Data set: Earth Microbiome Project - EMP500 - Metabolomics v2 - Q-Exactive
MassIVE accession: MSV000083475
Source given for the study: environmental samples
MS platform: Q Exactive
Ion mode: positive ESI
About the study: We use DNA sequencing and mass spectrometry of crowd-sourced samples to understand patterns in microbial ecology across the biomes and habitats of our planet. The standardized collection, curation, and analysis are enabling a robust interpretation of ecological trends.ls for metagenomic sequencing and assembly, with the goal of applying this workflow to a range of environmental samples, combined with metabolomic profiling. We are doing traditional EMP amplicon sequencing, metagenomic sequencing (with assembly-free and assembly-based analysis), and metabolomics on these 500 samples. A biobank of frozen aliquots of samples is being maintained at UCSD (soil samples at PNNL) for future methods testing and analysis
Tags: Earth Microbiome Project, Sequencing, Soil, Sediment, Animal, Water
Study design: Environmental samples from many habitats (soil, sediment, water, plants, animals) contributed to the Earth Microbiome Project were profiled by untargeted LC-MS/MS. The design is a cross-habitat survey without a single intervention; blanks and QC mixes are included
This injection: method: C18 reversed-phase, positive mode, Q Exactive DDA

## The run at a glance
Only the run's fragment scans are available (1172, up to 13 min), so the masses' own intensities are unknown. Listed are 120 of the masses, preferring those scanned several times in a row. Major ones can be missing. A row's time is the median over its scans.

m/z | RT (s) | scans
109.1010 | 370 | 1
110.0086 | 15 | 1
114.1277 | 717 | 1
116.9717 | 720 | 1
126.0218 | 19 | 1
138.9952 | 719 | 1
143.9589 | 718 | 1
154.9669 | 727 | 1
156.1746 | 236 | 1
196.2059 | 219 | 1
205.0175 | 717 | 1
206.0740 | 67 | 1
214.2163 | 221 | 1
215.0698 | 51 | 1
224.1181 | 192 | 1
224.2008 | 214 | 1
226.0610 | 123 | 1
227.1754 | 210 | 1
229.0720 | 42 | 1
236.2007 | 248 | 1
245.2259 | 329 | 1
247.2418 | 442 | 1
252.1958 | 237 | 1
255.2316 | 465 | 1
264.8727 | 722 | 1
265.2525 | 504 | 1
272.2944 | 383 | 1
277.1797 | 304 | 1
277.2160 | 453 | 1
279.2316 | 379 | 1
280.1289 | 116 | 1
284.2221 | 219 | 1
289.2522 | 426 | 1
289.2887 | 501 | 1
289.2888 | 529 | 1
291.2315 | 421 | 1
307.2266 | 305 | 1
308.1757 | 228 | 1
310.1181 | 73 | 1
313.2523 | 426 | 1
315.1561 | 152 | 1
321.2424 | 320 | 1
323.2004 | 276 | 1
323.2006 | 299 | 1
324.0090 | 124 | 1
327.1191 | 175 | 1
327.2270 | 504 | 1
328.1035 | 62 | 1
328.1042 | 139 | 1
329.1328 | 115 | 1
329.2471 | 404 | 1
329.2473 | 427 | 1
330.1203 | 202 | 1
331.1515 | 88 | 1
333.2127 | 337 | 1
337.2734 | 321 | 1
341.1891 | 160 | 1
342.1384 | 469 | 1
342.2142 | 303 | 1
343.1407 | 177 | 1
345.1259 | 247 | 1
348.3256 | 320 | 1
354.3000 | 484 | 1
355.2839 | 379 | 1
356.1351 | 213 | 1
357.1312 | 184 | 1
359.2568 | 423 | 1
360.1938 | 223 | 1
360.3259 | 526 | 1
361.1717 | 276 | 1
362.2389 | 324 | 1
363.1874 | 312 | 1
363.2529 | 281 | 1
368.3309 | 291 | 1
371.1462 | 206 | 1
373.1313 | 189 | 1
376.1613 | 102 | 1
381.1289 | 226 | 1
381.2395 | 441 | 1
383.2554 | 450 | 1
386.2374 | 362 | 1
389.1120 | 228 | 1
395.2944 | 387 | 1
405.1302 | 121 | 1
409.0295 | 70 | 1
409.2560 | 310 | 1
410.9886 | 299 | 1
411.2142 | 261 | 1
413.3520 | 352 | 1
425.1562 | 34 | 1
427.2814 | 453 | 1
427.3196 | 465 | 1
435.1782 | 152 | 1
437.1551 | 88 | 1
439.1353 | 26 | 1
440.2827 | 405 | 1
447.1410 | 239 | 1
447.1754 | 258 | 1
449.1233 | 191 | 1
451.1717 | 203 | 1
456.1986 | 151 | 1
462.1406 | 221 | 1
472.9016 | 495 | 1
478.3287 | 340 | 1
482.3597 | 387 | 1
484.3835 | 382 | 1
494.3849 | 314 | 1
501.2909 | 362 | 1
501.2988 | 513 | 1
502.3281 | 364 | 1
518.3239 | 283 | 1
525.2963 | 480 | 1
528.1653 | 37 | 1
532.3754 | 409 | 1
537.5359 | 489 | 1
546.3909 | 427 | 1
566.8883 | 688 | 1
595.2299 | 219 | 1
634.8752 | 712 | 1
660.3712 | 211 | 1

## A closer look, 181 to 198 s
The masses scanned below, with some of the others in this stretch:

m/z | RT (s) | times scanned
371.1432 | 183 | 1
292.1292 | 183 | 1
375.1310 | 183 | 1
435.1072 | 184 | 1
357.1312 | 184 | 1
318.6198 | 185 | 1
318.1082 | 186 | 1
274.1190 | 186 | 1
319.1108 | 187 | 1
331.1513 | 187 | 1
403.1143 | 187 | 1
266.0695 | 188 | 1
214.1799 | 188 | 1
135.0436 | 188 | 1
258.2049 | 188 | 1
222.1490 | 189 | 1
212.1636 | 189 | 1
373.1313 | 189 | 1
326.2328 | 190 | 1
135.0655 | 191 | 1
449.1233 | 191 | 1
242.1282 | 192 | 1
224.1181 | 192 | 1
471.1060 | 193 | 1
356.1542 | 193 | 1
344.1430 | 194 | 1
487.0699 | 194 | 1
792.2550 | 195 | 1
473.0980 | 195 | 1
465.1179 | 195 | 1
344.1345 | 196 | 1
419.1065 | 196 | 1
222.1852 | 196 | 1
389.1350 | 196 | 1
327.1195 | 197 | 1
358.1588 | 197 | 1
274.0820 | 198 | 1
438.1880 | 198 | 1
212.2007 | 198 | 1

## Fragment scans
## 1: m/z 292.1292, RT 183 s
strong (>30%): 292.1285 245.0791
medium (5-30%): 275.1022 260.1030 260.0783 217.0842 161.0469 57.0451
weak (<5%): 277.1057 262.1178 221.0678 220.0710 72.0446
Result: Ion C14H18N3O4+, likely [M+H]+ of C14H17N3O4; structure open.
Assigned peaks: 57.0451 = C2H5N2+; 72.0446 = C3H6NO+; 161.0469 = C9H7NO2+•; 217.0842 = C11H11N3O2+•; 245.0791 = C12H11N3O3+•; 260.0783 = C13H12N2O4+•; 260.1030 = C13H14N3O3+; 275.1022 = C14H15N2O4+; 292.1285 = precursor

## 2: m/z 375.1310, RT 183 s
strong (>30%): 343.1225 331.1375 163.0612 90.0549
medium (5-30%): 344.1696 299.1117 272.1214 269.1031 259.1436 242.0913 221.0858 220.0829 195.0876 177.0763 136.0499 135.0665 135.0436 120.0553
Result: The ion is C20H20N2NaO4+. This ion alone may not settle the call.

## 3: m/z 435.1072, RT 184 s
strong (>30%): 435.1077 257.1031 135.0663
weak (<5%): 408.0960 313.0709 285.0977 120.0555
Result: Candidate ion formulas, none certain: C17H19N6O6S+, score 0.17. Fragments with one fitting formula: 135.0663 C6H7N4+, 120.0555 C6H6N3+.

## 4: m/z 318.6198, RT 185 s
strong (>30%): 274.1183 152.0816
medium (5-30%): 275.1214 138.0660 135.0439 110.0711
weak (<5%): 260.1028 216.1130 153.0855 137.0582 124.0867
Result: Fragments with one fitting formula: 110.0711 C5H8N3+. Commonly read as 110.0711 (histidine immonium), though other structures fit.

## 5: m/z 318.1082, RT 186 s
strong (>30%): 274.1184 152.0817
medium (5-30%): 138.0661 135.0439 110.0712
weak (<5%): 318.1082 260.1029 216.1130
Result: Tentative composition C15H16N3O5+. This ion alone may not settle the call.
Assigned peaks: 110.0712 = C5H8N3+; 135.0439 = C8H7O2+; 138.0661 = C6H8N3O+; 152.0817 = C7H10N3O+; 274.1184 = C14H16N3O3+; 318.1082 = precursor

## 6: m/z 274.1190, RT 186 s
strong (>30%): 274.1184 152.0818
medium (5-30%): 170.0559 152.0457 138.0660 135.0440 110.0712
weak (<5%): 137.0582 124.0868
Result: Tentative composition C14H16N3O3+. This ion alone may not settle the call.
Assigned peaks: 110.0712 = C5H8N3+; 135.0440 = C8H7O2+; 138.0660 = C6H8N3O+; 152.0457 = C6H6N3O2+; 152.0818 = C7H10N3O+; 170.0559 = C6H8N3O3+; 274.1184 = precursor

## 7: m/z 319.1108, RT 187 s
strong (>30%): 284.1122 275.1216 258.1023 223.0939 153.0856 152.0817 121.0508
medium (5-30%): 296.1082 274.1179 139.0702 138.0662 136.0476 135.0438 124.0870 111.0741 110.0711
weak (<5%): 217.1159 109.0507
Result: Losses from the precursor: CO2 to 275.1216. Fragments with one fitting formula: 152.0817 C7H10N3O+, 138.0662 C6H8N3O+, 124.0870 C6H10N3+, 121.0508 C5H5N4+, 110.0711 C5H8N3+. Commonly read as 110.0711 (histidine immonium), though other structures fit.

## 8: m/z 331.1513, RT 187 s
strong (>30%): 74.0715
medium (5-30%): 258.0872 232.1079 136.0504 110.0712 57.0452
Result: Ion C15H19N6O3+, likely [M+H]+ of C15H18N6O3; structure open.
Assigned peaks: 57.0452 = C2H5N2+; 110.0712 = C5H8N3+; 136.0504 = C6H6N3O+; 232.1079 = C12H14N3O2+; 258.0872 = C13H12N3O3+
Structure candidates for C15H18N6O3 [M+H]+, most likely first: CNC(N)=NC(=O)Nc1nc(Cc2ccc3c(c2)OCO3)cn1C: 0.50; CN(C(=N)N)C(=O)Nc1nc(Cc2ccc3c(c2)OCO3)cn1C (in silico): 0.06; not listed: 0.44

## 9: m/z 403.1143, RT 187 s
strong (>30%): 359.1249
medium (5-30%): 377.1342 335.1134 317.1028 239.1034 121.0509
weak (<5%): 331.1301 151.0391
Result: Candidate ion formulas, none certain: C20H15N6O4+, score 0.16. Losses from the precursor: CO2 to 359.1249. Fragments with one fitting formula: 121.0509 C5H5N4+.

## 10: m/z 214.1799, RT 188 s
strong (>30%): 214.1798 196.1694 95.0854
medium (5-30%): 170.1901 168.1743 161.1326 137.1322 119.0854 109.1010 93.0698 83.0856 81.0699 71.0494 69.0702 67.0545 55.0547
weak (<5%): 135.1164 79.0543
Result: Ion C12H24NO2+, likely [M+H]+ of C12H23NO2; structure open.
Assigned peaks: 55.0547 = C4H7+; 67.0545 = C5H7+; 69.0702 = C5H9+; 71.0494 = C4H7O+; 79.0543 = C6H7+; 81.0699 = C6H9+; 83.0856 = C6H11+; 93.0698 = C7H9+; 95.0854 = C7H11+; 109.1010 = C8H13+; 119.0854 = C9H11+; 135.1164 = C10H15+; 137.1322 = C10H17+; 161.1326 = C12H17+; 168.1743 = C11H22N+; 170.1901 = C11H24N+; 196.1694 = C12H22NO+; 214.1798 = precursor

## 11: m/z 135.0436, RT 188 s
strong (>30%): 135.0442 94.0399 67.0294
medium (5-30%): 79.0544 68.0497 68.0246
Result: Tentative composition C8H7O2+. A better scan would help confirm this.

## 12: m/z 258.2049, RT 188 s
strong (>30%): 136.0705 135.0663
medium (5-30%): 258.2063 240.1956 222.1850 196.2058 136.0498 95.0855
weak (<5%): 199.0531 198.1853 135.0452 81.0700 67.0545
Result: Fragments with one fitting formula: 95.0855 C7H11+.

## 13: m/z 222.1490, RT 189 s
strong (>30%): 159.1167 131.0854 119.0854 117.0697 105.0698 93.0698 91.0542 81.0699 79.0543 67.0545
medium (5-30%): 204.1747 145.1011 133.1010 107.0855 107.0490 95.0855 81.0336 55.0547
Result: Tentative composition C13H20NO2+.
Assigned peaks: 55.0547 = C4H7+; 67.0545 = C5H7+; 79.0543 = C6H7+; 81.0336 = C5H5O+; 81.0699 = C6H9+; 91.0542 = C7H7+; 93.0698 = C7H9+; 95.0855 = C7H11+; 105.0698 = C8H9+; 107.0490 = C7H7O+; 107.0855 = C8H11+; 117.0697 = C9H9+; 119.0854 = C9H11+; 131.0854 = C10H11+; 133.1010 = C10H13+; 145.1011 = C11H13+; 159.1167 = C12H15+

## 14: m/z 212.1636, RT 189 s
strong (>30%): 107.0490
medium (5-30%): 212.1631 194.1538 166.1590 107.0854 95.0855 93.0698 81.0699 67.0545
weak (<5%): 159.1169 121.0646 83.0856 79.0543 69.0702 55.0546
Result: The ion is C12H22NO2+.
Assigned peaks: 55.0546 = C4H7+; 67.0545 = C5H7+; 69.0702 = C5H9+; 79.0543 = C6H7+; 81.0699 = C6H9+; 93.0698 = C7H9+; 95.0855 = C7H11+; 107.0490 = C7H7O+; 107.0854 = C8H11+; 166.1590 = C11H20N+; 194.1538 = C12H20NO+; 212.1631 = precursor

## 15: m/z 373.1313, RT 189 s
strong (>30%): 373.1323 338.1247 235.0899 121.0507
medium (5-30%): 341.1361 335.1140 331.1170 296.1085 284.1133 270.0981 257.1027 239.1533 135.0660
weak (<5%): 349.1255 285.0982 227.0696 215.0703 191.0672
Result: Fragments with one fitting formula: 135.0660 C6H7N4+, 121.0507 C5H5N4+.

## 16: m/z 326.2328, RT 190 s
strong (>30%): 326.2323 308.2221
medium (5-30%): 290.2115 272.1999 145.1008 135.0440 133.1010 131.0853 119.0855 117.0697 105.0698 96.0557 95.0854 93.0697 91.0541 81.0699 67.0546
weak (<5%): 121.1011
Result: Tentative composition C18H32NO4+.
Assigned peaks: 67.0546 = C5H7+; 81.0699 = C6H9+; 91.0541 = C7H7+; 93.0697 = C7H9+; 95.0854 = C7H11+; 105.0698 = C8H9+; 117.0697 = C9H9+; 119.0855 = C9H11+; 121.1011 = C9H13+; 131.0853 = C10H11+; 133.1010 = C10H13+; 135.0440 = C8H7O2+; 145.1008 = C11H13+; 272.1999 = C18H26NO+; 290.2115 = C18H28NO2+; 308.2221 = C18H30NO3+; 326.2323 = precursor

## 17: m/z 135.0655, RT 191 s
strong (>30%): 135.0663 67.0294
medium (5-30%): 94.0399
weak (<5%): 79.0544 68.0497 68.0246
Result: Fragments with one fitting formula: 94.0399 C4H4N3+, 68.0497 C4H6N+, 68.0246 C2H2N3+, 67.0294 C3H3N2+.

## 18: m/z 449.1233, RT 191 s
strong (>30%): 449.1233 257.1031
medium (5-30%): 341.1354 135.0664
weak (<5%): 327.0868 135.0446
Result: Tentatively CN1C(=O)C(=Nc2nc(Cc3ccc4c(c3)OCO4)cn2C)NC1=NCCS(=O)(=O)O or a related isomer (C18H20N6O6S, [M+H]+).
Assigned peaks: 135.0664 = C6H7N4+; 327.0868 = C11H15N6O4S+; 341.1354 = C16H17N6O3+; 449.1233 = precursor
Structure candidates for C18H20N6O6S [M+H]+, most likely first: CN1C(=O)C(=Nc2nc(Cc3ccc4c(c3)OCO4)cn2C)NC1=NCCS(=O)(=O)O: 0.29; not listed: 0.71

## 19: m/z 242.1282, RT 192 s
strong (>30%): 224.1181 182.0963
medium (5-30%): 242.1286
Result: Ion C14H16N3O+, likely [M+H]+ of C14H15N3O; structure open.
Assigned peaks: 182.0963 = C13H12N+; 224.1181 = C14H14N3+; 242.1286 = precursor

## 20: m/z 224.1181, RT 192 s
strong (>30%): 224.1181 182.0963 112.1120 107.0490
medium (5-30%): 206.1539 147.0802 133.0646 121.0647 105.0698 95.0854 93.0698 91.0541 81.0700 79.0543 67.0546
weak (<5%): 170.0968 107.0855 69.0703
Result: Fragments with one fitting formula: 112.1120 C7H14N+, 105.0698 C8H9+, 95.0854 C7H11+, 93.0698 C7H9+, 91.0541 C7H7+, 67.0546 C5H7+.

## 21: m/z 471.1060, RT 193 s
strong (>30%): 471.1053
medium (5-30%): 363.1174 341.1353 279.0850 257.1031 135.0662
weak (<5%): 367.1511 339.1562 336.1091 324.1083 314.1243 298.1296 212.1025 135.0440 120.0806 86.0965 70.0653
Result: Elutes with scan 18, and together they fit one molecule, C18H20N6O6S, as [M+H]+ there and [M+Na]+ here. So this ion is probably C18H20N6NaO6S+.
Assigned peaks: 70.0653 = C4H8N+; 86.0965 = C5H12N+; 120.0806 = C8H10N+; 135.0662 = C6H7N4+; 212.1025 = C9H14N3O3+; 314.1243 = C15H16N5O3+; 324.1083 = C16H14N5O3+; 339.1562 = C17H19N6O2+; 341.1353 = C16H17N6O3+; 363.1174 = C16H16N6NaO3+; 367.1511 = C18H19N6O3+; 471.1053 = precursor

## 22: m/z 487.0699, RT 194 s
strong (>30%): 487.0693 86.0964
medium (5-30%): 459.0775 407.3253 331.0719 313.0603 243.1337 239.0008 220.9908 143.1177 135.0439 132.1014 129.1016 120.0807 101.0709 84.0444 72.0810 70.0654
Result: Fragments with one fitting formula: 143.1177 C7H15N2O+, 132.1014 C6H14NO2+, 129.1016 C6H13N2O+, 120.0807 C8H10N+, 101.0709 C4H9N2O+, 86.0964 C5H12N+, 84.0444 C4H6NO+, 72.0810 C4H10N+, 70.0654 C4H8N+. Commonly read as 120.0807 (phenylalanine immonium), 86.0964 (leucine or isoleucine immonium), 84.0444 (glutamate or glutamine fragment), though other structures fit.

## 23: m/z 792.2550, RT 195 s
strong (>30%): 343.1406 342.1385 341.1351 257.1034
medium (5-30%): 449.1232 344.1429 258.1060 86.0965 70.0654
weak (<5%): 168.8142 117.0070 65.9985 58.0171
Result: Fragments with one fitting formula: 86.0965 C5H12N+, 70.0654 C4H8N+.

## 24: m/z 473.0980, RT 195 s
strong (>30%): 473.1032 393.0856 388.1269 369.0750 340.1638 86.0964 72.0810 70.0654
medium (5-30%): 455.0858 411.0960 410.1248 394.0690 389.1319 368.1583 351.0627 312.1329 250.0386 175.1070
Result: Candidate ion formulas, none certain: C20H22N2NaO8S+, score 0.25. Fragments with one fitting formula: 86.0964 C5H12N+, 72.0810 C4H10N+, 70.0654 C4H8N+. Commonly read as 86.0964 (leucine or isoleucine immonium), 70.0654 (proline immonium), though other structures fit.

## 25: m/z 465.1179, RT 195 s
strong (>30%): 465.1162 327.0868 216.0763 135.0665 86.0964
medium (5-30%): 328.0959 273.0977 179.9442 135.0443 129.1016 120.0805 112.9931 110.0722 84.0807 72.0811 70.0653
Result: Candidate ion formulas, none certain: C18H21N6O7S+, score 0.33; C21H26ClN4O2S2+, score 0.08. Fragments with one fitting formula: 135.0665 C6H7N4+, 129.1016 C6H13N2O+, 120.0805 C8H10N+, 86.0964 C5H12N+, 84.0807 C5H10N+, 72.0811 C4H10N+, 70.0653 C4H8N+. Commonly read as 120.0805 (phenylalanine immonium), 86.0964 (leucine or isoleucine immonium), 70.0653 (proline immonium), though other structures fit.

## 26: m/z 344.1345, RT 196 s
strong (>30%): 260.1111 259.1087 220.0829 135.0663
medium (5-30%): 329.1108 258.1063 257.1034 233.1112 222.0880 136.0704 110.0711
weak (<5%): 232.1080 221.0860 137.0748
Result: Fragments with one fitting formula: 135.0663 C6H7N4+, 110.0711 C5H8N3+.

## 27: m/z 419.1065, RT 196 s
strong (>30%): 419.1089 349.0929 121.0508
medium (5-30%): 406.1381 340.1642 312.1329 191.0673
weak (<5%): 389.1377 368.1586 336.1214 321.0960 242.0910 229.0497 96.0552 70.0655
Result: Fragments with one fitting formula: 121.0508 C5H5N4+, 70.0655 C4H8N+.

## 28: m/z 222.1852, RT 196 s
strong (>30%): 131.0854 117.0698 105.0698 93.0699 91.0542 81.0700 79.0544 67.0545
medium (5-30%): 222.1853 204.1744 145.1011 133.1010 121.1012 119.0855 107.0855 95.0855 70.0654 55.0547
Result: The ion is C14H24NO+.
Assigned peaks: 55.0547 = C4H7+; 67.0545 = C5H7+; 70.0654 = C4H8N+; 79.0544 = C6H7+; 81.0700 = C6H9+; 91.0542 = C7H7+; 93.0699 = C7H9+; 95.0855 = C7H11+; 105.0698 = C8H9+; 107.0855 = C8H11+; 117.0698 = C9H9+; 119.0855 = C9H11+; 121.1012 = C9H13+; 133.1010 = C10H13+; 145.1011 = C11H13+; 204.1744 = C14H22N+; 222.1853 = precursor

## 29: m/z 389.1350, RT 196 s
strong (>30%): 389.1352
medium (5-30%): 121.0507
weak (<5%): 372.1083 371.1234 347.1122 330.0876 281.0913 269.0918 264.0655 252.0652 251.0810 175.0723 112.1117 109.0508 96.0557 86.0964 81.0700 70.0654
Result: Candidate ion formulas, none certain: C20H17N6O3+, score 0.58. If C20H17N6O3+: fragments: 372.1083 C20H14N5O3+, 330.0876 C19H12N3O3+, 281.0913 C16H13N2O3+, 269.0918 C15H13N2O3+, 264.0655 C16H10NO3+, 252.0652 C15H10NO3+, 251.0810 C15H11N2O2+, 175.0723 C7H7N6+, 121.0507 C5H5N4+, 109.0508 C4H5N4+, 96.0557 C4H6N3+, 81.0700 C6H9+, 70.0654 C4H8N+. Losses from the precursor: NH3 to 372.1083.

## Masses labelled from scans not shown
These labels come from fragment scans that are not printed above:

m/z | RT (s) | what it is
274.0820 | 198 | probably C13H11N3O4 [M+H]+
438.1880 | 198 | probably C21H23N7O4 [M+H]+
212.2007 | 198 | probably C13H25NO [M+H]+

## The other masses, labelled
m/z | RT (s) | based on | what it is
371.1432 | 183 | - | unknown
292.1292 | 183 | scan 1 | probably C14H17N3O4 [M+H]+
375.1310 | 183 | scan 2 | probably C20H20N2NaO4+
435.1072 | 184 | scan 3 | unknown
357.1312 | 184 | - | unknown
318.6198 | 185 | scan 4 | unknown
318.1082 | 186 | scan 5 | tentatively C15H16N3O5+
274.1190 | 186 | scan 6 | tentatively C14H16N3O3+
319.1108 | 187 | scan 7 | unknown
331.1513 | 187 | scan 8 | probably C15H18N6O3 [M+H]+
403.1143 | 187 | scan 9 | unknown
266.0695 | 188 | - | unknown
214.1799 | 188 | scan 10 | probably C12H23NO2 [M+H]+
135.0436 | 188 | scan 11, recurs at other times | tentatively C8H7O2+ (perhaps background, or a peak's tail)
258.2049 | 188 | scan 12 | unknown
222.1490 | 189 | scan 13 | tentatively C13H20NO2+
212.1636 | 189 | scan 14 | C12H22NO2+
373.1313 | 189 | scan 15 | unknown
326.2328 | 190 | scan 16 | tentatively C18H32NO4+
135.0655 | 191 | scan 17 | unknown
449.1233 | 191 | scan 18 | tentatively CN1C(=O)C(=Nc2nc(Cc3ccc4c(c3)OCO4)cn2C)NC1=NCCS(=O)(=O)O or an isomer, C18H20N6O6S [M+H]+
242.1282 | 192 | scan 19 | probably C14H15N3O [M+H]+
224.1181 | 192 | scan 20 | unknown
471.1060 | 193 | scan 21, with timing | probably [M+Na]+ of the molecule that gives 449.1233 (C18H20N6O6S)
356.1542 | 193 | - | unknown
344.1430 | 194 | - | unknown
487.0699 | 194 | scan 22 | unknown
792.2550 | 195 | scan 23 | unknown
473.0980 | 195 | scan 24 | unknown
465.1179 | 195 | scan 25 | unknown
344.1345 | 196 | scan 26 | unknown
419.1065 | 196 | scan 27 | unknown
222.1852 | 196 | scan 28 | C14H24NO+
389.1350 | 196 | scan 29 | unknown
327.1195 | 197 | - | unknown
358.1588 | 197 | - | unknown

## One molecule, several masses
- At 191 s, 2 masses probably come from one molecule, tentatively CN1C(=O)C(=Nc2nc(Cc3ccc4c(c3)OCO4)cn2C)NC1=NCCS(=O)(=O)O or an isomer (C18H20N6O6S): 449.1233 [M+H]+ and 471.1060 [M+Na]+.